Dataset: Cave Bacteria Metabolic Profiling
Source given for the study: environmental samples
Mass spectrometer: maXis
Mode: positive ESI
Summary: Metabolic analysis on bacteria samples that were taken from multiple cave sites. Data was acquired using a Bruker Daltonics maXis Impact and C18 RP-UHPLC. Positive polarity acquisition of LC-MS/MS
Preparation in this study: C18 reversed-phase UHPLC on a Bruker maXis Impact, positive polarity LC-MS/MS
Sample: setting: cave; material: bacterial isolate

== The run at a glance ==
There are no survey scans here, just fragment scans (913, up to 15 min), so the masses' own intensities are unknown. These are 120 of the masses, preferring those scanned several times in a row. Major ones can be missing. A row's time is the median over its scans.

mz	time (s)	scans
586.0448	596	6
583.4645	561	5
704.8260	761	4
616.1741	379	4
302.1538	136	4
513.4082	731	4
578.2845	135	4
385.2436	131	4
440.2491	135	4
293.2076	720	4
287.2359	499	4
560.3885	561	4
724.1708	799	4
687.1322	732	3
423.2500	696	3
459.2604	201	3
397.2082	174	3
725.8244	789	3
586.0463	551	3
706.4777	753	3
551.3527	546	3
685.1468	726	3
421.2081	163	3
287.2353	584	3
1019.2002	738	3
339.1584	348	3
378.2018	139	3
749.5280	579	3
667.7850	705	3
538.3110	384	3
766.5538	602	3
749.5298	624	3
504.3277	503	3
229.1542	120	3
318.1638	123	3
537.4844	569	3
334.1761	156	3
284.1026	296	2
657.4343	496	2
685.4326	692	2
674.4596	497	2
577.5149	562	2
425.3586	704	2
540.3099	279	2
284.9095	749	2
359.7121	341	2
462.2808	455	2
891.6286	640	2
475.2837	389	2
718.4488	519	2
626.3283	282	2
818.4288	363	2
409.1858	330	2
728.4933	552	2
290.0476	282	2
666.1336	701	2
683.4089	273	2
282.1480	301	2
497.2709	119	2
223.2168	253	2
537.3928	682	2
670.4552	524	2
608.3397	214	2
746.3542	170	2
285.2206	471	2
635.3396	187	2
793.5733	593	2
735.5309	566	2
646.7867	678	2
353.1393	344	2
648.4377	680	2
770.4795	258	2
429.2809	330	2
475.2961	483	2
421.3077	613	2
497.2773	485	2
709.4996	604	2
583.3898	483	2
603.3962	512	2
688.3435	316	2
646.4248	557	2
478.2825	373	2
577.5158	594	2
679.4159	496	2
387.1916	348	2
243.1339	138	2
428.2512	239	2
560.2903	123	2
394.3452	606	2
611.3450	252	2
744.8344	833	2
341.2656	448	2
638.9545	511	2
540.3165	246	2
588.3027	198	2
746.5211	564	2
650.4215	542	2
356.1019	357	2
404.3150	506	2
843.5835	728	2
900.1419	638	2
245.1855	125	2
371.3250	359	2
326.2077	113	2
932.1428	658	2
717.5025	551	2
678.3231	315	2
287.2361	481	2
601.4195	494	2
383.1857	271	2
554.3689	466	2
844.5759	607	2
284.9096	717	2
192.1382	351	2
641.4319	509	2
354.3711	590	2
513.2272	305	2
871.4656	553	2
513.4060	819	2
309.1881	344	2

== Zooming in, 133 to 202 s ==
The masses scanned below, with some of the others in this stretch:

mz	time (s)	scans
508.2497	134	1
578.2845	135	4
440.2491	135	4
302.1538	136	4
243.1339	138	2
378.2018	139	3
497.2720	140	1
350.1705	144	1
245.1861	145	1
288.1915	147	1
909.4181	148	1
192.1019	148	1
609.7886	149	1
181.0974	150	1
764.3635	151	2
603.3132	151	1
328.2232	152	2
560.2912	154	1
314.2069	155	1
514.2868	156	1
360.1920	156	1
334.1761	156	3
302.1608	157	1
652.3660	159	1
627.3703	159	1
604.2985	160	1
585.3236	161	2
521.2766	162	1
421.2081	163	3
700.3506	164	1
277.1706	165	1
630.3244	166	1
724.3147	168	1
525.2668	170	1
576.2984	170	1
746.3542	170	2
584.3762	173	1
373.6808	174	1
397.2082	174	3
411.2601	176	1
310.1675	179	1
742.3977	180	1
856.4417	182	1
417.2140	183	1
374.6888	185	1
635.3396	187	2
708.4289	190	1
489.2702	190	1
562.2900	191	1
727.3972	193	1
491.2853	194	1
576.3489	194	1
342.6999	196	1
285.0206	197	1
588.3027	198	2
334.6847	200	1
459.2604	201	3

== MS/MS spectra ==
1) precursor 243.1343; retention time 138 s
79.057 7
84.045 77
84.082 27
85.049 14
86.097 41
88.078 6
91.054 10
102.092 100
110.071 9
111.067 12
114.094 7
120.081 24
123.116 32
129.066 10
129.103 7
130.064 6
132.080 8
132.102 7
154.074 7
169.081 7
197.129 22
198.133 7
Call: Precursor loses CH2O2 to 197.129. Ion formula probably C11H19N2O4+. Likely class: Carboxylic acids and derivatives.
Ranked candidates for C11H18N2O4 [M+H]+:
- Pyroglutamylleucine, CC(C)CC(NC(=O)C1CCC(=O)N1)C(=O)O, p=14%
- CC(C)CC1NC(=O)C2(O)CC(O)CN2C1=O, p=3%
- something else, p=83%

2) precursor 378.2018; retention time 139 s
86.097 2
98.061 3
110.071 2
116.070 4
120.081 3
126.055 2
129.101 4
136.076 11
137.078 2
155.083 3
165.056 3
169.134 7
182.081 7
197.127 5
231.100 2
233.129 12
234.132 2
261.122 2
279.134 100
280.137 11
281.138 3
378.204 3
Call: [M+H]+ of C19H27N3O5; a weak lead is Val-Pro-Tyr, CC(C)C(N)C(=O)N1CCCC1C(=O)NC(Cc1ccc(O)cc1)C(=O)O or something close to it. Likely class: Carboxylic acids and derivatives.

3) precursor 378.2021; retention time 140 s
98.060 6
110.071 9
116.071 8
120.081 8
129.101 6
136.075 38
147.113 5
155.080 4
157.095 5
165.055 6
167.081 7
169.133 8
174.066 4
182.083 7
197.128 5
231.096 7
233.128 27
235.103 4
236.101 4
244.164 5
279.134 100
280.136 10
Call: Assigned ions: 279.134 C14H19N2O4+, 136.075 C8H10NO+. [M+H]+ of C19H27N3O5; a weak lead is Val-Pro-Tyr, CC(C)C(N)C(=O)N1CCCC1C(=O)NC(Cc1ccc(O)cc1)C(=O)O or something close to it. Likely class: Carboxylic acids and derivatives.

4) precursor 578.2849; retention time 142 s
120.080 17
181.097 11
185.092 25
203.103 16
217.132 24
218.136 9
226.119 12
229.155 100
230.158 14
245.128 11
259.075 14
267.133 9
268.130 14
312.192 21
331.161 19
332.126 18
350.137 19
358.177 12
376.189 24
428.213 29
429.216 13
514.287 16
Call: Fragment formulas: 229.155 C11H21N2O3+, 226.119 C10H16N3O3+, 217.132 C13H17N2O+, 203.103 C8H15N2O4+, 185.092 C8H13N2O3+, 120.080 C8H10N+. Ion C24H44N5O9S+, likely [M+H]+ of C24H43N5O9S; structure open.

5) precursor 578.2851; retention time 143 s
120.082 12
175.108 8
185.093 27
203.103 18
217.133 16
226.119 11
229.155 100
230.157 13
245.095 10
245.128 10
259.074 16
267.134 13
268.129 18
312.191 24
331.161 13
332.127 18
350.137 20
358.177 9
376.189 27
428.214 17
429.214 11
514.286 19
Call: Ion C24H44N5O9S+, likely [M+H]+ of C24H43N5O9S; structure open.

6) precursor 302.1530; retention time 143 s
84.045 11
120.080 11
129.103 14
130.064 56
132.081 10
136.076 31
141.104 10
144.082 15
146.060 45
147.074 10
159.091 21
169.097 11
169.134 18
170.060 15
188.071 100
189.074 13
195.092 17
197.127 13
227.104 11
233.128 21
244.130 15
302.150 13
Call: Ion formula probably C16H20N3O3+. May be an in-source fragment.

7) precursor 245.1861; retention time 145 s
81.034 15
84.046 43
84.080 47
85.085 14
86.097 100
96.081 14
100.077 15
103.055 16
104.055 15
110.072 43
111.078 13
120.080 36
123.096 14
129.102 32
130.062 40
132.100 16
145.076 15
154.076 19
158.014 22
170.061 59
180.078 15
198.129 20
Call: Ion formula probably C12H25N2O3+. Likely class: Carboxylic acids and derivatives. A better scan would help confirm this.

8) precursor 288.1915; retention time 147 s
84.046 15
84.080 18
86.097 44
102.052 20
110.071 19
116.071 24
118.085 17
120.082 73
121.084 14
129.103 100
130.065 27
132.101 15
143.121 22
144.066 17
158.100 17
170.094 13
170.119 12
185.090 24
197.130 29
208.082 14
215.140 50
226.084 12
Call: Precursor loses C3H9NO2 to 197.130. Ion C13H26N3O4+, likely [M+H]+ of C13H25N3O4; structure open. A better scan would help confirm this.
Ranked candidates for C13H25N3O4 [M+H]+:
- Ile-Gly-Val, CCC(C)C(N)C(=O)NCC(=O)NC(C(=O)O)C(C)C, p=11%
- something else, p=89%

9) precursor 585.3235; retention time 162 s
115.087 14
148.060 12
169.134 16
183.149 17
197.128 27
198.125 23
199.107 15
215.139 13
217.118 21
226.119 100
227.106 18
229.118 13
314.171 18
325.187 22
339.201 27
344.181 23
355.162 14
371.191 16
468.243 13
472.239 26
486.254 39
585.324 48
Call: Ion C26H45N6O9+, likely [M+H]+ of C26H44N6O9; structure open. A better scan would help confirm this.

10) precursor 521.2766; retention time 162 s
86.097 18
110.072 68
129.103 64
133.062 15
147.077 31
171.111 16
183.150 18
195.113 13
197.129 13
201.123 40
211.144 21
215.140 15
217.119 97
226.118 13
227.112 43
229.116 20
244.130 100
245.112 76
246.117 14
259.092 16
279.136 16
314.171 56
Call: By mass alone: 86.097 C5H12N+. Often a marker: 86.097 (leucine or isoleucine immonium); isomers are possible. Formula: undetermined. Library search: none.

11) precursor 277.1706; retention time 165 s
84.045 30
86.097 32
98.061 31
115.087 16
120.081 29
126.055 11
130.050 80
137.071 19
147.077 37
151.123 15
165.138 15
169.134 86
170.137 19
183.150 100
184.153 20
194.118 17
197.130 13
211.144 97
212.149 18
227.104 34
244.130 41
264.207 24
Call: By mass alone: 115.087 C5H11N2O+, 86.097 C5H12N+, 84.045 C4H6NO+. Often a marker: 86.097 (leucine or isoleucine immonium), 84.045 (glutamate or glutamine fragment); isomers are possible. Formula: undetermined. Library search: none.

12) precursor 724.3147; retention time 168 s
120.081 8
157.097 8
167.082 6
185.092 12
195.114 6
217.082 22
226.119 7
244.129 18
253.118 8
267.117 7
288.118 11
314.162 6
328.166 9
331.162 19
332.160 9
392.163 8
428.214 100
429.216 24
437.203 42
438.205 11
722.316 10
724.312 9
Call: Assigned product ions: 185.092 C8H13N2O3+, 157.097 C7H13N2O2+, 120.081 C8H10N+. Ion formula probably C31H46N7O13+.

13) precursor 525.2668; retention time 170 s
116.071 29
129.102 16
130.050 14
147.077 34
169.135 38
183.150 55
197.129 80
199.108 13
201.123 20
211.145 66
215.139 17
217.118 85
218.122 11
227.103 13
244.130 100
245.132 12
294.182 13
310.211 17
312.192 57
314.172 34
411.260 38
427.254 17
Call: Ion C23H37N6O8+, likely [M+H]+ of C23H36N6O8; structure open. Likely class: Polypeptides. A better scan would help confirm this.

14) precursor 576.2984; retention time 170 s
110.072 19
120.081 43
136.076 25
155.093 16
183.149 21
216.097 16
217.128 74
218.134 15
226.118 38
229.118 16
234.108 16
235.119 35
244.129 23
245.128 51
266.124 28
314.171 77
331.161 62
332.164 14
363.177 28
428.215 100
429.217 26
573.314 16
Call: Formula: undetermined. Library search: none.

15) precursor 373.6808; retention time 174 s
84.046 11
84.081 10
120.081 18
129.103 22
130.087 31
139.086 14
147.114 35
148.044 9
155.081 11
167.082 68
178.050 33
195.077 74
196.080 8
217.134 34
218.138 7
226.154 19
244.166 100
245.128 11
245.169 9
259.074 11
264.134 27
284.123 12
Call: By mass alone: 84.081 C5H10N+, 84.046 C4H6NO+. Formula: undetermined. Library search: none.

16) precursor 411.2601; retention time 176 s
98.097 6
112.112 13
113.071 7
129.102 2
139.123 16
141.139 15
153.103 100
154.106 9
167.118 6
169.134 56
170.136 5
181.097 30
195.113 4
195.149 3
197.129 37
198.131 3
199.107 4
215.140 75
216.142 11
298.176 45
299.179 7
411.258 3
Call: Ion C20H35N4O5+, likely [M+H]+ of C20H34N4O5; structure open.

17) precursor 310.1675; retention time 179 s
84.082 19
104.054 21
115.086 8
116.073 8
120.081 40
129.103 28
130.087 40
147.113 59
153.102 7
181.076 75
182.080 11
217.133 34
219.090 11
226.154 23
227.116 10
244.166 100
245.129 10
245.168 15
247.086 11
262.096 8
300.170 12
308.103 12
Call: By mass alone: 115.086 C5H11N2O+, 84.082 C5H10N+. Often a marker: 84.082 (lysine or pipecolate immonium); isomers are possible. Formula: undetermined. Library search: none.

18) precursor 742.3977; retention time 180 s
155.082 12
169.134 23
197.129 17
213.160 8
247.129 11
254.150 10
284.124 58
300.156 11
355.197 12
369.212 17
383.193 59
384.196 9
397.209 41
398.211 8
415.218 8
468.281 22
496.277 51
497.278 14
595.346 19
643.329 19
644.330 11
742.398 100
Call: [M+H]+ of C33H55N7O12; a weak lead is CCC(C)C(NC(=O)C(CCC(=O)O)NC(=O)CNC(=O)C1CCCN1C(=O)C(N)C(C)C)C(=O)NC(C(=O)NC(CCC(=O)O)C(=O)O)C(C)C or something close to it.

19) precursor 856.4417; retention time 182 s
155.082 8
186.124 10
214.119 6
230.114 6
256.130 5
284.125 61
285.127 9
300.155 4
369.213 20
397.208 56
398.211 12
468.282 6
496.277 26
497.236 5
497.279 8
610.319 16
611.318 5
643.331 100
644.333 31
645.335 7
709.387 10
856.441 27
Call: Fragment formulas: 214.119 C9H16N3O3+, 186.124 C8H16N3O2+, 155.082 C7H11N2O2+. Ion C37H62N9O14+, likely [M+H]+ of C37H61N9O14; structure open. Likely class: Carboxylic acids and derivatives.
Ranked candidates for C37H61N9O14 [M+H]+:
- CCC(C)C(NC(=O)C(CCC(=O)O)NC(=O)CNC(=O)C1CCCN1C(=O)C(NC(=O)C(N)CC(N)=O)C(C)C)C(=O)NC(C(=O)NC(CCC(=O)O)C(=O)O)C(C)C (in silico), p=7%
- CC(C)CC(NC(=O)C(CCC(=O)O)NC(=O)CNC(=O)C1CCCN1C(=O)C(NC(=O)C(N)CC(N)=O)C(C)C)C(=O)NC(C(=O)NC(CCC(=O)O)C(=O)O)C(C)C (in silico), p=4%
- something else, p=89%

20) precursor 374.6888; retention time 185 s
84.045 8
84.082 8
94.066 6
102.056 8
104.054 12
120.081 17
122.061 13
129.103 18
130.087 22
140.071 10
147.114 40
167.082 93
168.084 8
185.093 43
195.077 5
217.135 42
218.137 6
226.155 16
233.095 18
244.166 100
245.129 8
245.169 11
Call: By mass alone: 120.081 C8H10N+, 102.056 C4H8NO2+, 84.082 C5H10N+, 84.045 C4H6NO+. Often a marker: 120.081 (phenylalanine immonium); isomers are possible. Formula: undetermined. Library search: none.

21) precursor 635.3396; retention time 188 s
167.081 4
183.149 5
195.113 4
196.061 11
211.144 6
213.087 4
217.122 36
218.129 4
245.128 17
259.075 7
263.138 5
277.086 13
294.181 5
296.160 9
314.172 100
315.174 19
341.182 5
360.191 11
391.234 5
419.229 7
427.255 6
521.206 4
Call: Ion C30H47N6O9+, likely [M+H]+ of C30H46N6O9; structure open.
Ranked candidates for C30H46N6O9 [M+H]+:
- CC(C)CC(NC(=O)C1CCCN1C(=O)C1CCC(=O)N1)C(=O)N1CCCC1C(=O)N1CCCC1C(=O)NC(C(=O)O)C(C)O (in silico), p=10%
- CCC(C)C(NC(=O)C1CCCN1C(=O)C1CCC(=O)N1)C(=O)N1CCCC1C(=O)N1CCCC1C(=O)NC(C(=O)O)C(C)O (in silico), p=3%
- something else, p=87%

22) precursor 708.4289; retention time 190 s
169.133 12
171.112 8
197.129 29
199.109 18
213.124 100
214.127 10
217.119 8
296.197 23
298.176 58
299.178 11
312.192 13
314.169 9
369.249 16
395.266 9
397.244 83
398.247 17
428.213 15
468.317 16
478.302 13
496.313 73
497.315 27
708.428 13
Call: Likely CC(C)C(NC(=O)C(NC(=O)C1CCCN1C(=O)C(N)C(C)O)C(C)C)C(=O)NC(C(=O)N1CCCC1C(=O)N1CCCC1C(=O)O)C(C)C or a close isomer (C34H57N7O9, [M+H]+). Likely class: Polypeptides.

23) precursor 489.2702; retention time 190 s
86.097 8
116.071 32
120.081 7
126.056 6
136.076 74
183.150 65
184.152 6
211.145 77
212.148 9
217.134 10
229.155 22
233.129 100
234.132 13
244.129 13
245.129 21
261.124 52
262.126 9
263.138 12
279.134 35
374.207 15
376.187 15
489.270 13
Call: [M+H]+ of C25H36N4O6; a weak lead is CC(C)CC(N)C(=O)N1CCCC1C(=O)NC(Cc1ccc(O)cc1)C(=O)N1CCCC1C(=O)O or something close to it. Likely class: Polypeptides.
Ranked candidates for C25H36N4O6 [M+H]+:
- CC(C)CC(N)C(=O)N1CCCC1C(=O)NC(Cc1ccc(O)cc1)C(=O)N1CCCC1C(=O)O, p=34%
- CCC(C)C(N)C(=O)N1CCCC1C(=O)NC(Cc1ccc(O)cc1)C(=O)N1CCCC1C(=O)O (in silico), p=6%
- something else, p=60%

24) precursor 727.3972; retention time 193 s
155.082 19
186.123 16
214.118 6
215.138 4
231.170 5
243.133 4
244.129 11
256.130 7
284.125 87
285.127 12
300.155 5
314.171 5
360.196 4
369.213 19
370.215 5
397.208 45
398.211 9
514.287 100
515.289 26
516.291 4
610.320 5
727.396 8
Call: Assigned product ions: 214.118 C9H16N3O3+, 186.123 C8H16N3O2+, 155.082 C7H11N2O2+. Ion formula probably C32H55N8O11+.

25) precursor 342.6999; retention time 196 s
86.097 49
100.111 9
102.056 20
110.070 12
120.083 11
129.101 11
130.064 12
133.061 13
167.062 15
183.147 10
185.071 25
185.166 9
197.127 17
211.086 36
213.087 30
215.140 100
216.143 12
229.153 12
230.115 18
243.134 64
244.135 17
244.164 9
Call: By mass alone: 102.056 C4H8NO2+, 100.111 C6H14N+, 86.097 C5H12N+. Often a marker: 86.097 (leucine or isoleucine immonium); isomers are possible. Formula: undetermined. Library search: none.

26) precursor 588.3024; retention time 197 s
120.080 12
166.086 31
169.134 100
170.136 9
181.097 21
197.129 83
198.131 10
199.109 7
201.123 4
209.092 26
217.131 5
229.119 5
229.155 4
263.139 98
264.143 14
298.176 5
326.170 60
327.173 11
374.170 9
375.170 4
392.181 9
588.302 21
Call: Likely CC(C)C(NC(=O)C1CCCN1)C(=O)NC(CCC(=O)O)C(=O)N1CCCC1C(=O)NC(Cc1ccccc1)C(=O)O or a close isomer (C29H41N5O8, [M+H]+). Likely class: Polypeptides.

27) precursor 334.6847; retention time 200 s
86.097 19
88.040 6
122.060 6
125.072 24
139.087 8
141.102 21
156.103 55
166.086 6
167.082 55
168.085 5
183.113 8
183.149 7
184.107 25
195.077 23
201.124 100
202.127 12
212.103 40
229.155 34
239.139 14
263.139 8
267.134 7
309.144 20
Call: By mass alone: 88.040 C3H6NO2+, 86.097 C5H12N+. Often a marker: 86.097 (leucine or isoleucine immonium); isomers are possible. Formula: undetermined. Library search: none.

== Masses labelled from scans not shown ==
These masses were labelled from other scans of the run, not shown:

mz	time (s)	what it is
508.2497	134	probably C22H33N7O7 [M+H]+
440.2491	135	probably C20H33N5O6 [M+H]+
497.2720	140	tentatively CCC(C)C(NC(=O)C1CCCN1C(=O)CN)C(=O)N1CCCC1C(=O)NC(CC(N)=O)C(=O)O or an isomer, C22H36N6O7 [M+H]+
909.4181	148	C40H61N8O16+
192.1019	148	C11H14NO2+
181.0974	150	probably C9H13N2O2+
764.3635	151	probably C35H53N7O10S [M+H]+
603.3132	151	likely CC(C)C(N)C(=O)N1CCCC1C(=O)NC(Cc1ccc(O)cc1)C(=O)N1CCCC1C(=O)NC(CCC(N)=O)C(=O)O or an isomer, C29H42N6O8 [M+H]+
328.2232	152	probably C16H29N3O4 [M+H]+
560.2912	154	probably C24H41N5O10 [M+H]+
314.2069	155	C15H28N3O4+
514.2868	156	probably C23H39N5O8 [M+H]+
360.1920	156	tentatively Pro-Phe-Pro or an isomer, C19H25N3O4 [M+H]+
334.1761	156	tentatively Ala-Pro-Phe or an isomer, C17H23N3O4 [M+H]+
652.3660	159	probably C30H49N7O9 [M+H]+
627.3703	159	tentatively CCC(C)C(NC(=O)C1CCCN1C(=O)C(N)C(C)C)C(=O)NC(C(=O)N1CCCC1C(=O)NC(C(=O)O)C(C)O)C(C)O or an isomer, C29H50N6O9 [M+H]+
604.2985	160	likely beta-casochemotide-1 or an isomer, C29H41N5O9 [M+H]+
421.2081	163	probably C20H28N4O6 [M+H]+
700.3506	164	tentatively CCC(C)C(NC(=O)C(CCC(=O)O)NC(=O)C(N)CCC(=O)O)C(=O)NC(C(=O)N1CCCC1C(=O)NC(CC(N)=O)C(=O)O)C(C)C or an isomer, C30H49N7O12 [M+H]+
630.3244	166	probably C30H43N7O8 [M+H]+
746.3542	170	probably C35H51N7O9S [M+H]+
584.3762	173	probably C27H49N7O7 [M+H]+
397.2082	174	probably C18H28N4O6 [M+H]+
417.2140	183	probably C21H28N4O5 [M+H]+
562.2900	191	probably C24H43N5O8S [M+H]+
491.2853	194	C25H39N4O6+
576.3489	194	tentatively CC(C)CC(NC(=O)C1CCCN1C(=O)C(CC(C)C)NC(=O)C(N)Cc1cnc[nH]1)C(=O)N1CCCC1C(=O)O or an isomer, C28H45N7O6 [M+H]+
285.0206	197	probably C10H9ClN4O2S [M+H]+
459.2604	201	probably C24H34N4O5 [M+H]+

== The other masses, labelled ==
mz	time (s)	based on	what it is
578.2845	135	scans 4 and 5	probably C24H43N5O9S [M+H]+
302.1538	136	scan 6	tentatively C16H20N3O3+
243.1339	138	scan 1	tentatively C11H19N2O4+
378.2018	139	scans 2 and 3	tentatively Val-Pro-Tyr or an isomer, C19H27N3O5 [M+H]+
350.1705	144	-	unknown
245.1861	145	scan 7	tentatively C12H25N2O3+
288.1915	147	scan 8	probably C13H25N3O4 [M+H]+
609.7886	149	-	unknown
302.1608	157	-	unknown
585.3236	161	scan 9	probably C26H44N6O9 [M+H]+
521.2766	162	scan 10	unknown
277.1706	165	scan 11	unknown
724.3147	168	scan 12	tentatively C31H46N7O13+
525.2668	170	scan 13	probably C23H36N6O8 [M+H]+
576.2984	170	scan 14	unknown
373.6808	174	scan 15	unknown
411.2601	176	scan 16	probably C20H34N4O5 [M+H]+
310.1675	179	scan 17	unknown
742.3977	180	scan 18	tentatively CCC(C)C(NC(=O)C(CCC(=O)O)NC(=O)CNC(=O)C1CCCN1C(=O)C(N)C(C)C)C(=O)NC(C(=O)NC(CCC(=O)O)C(=O)O)C(C)C or an isomer, C33H55N7O12 [M+H]+
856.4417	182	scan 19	probably C37H61N9O14 [M+H]+
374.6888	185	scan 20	unknown
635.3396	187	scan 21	probably C30H46N6O9 [M+H]+
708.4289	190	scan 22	likely CC(C)C(NC(=O)C(NC(=O)C1CCCN1C(=O)C(N)C(C)O)C(C)C)C(=O)NC(C(=O)N1CCCC1C(=O)N1CCCC1C(=O)O)C(C)C or an isomer, C34H57N7O9 [M+H]+
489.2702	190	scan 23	tentatively CC(C)CC(N)C(=O)N1CCCC1C(=O)NC(Cc1ccc(O)cc1)C(=O)N1CCCC1C(=O)O or an isomer, C25H36N4O6 [M+H]+
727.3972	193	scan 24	tentatively C32H55N8O11+
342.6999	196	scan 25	unknown
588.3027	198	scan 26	likely CC(C)C(NC(=O)C1CCCN1)C(=O)NC(CCC(=O)O)C(=O)N1CCCC1C(=O)NC(Cc1ccccc1)C(=O)O or an isomer, C29H41N5O8 [M+H]+
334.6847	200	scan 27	unknown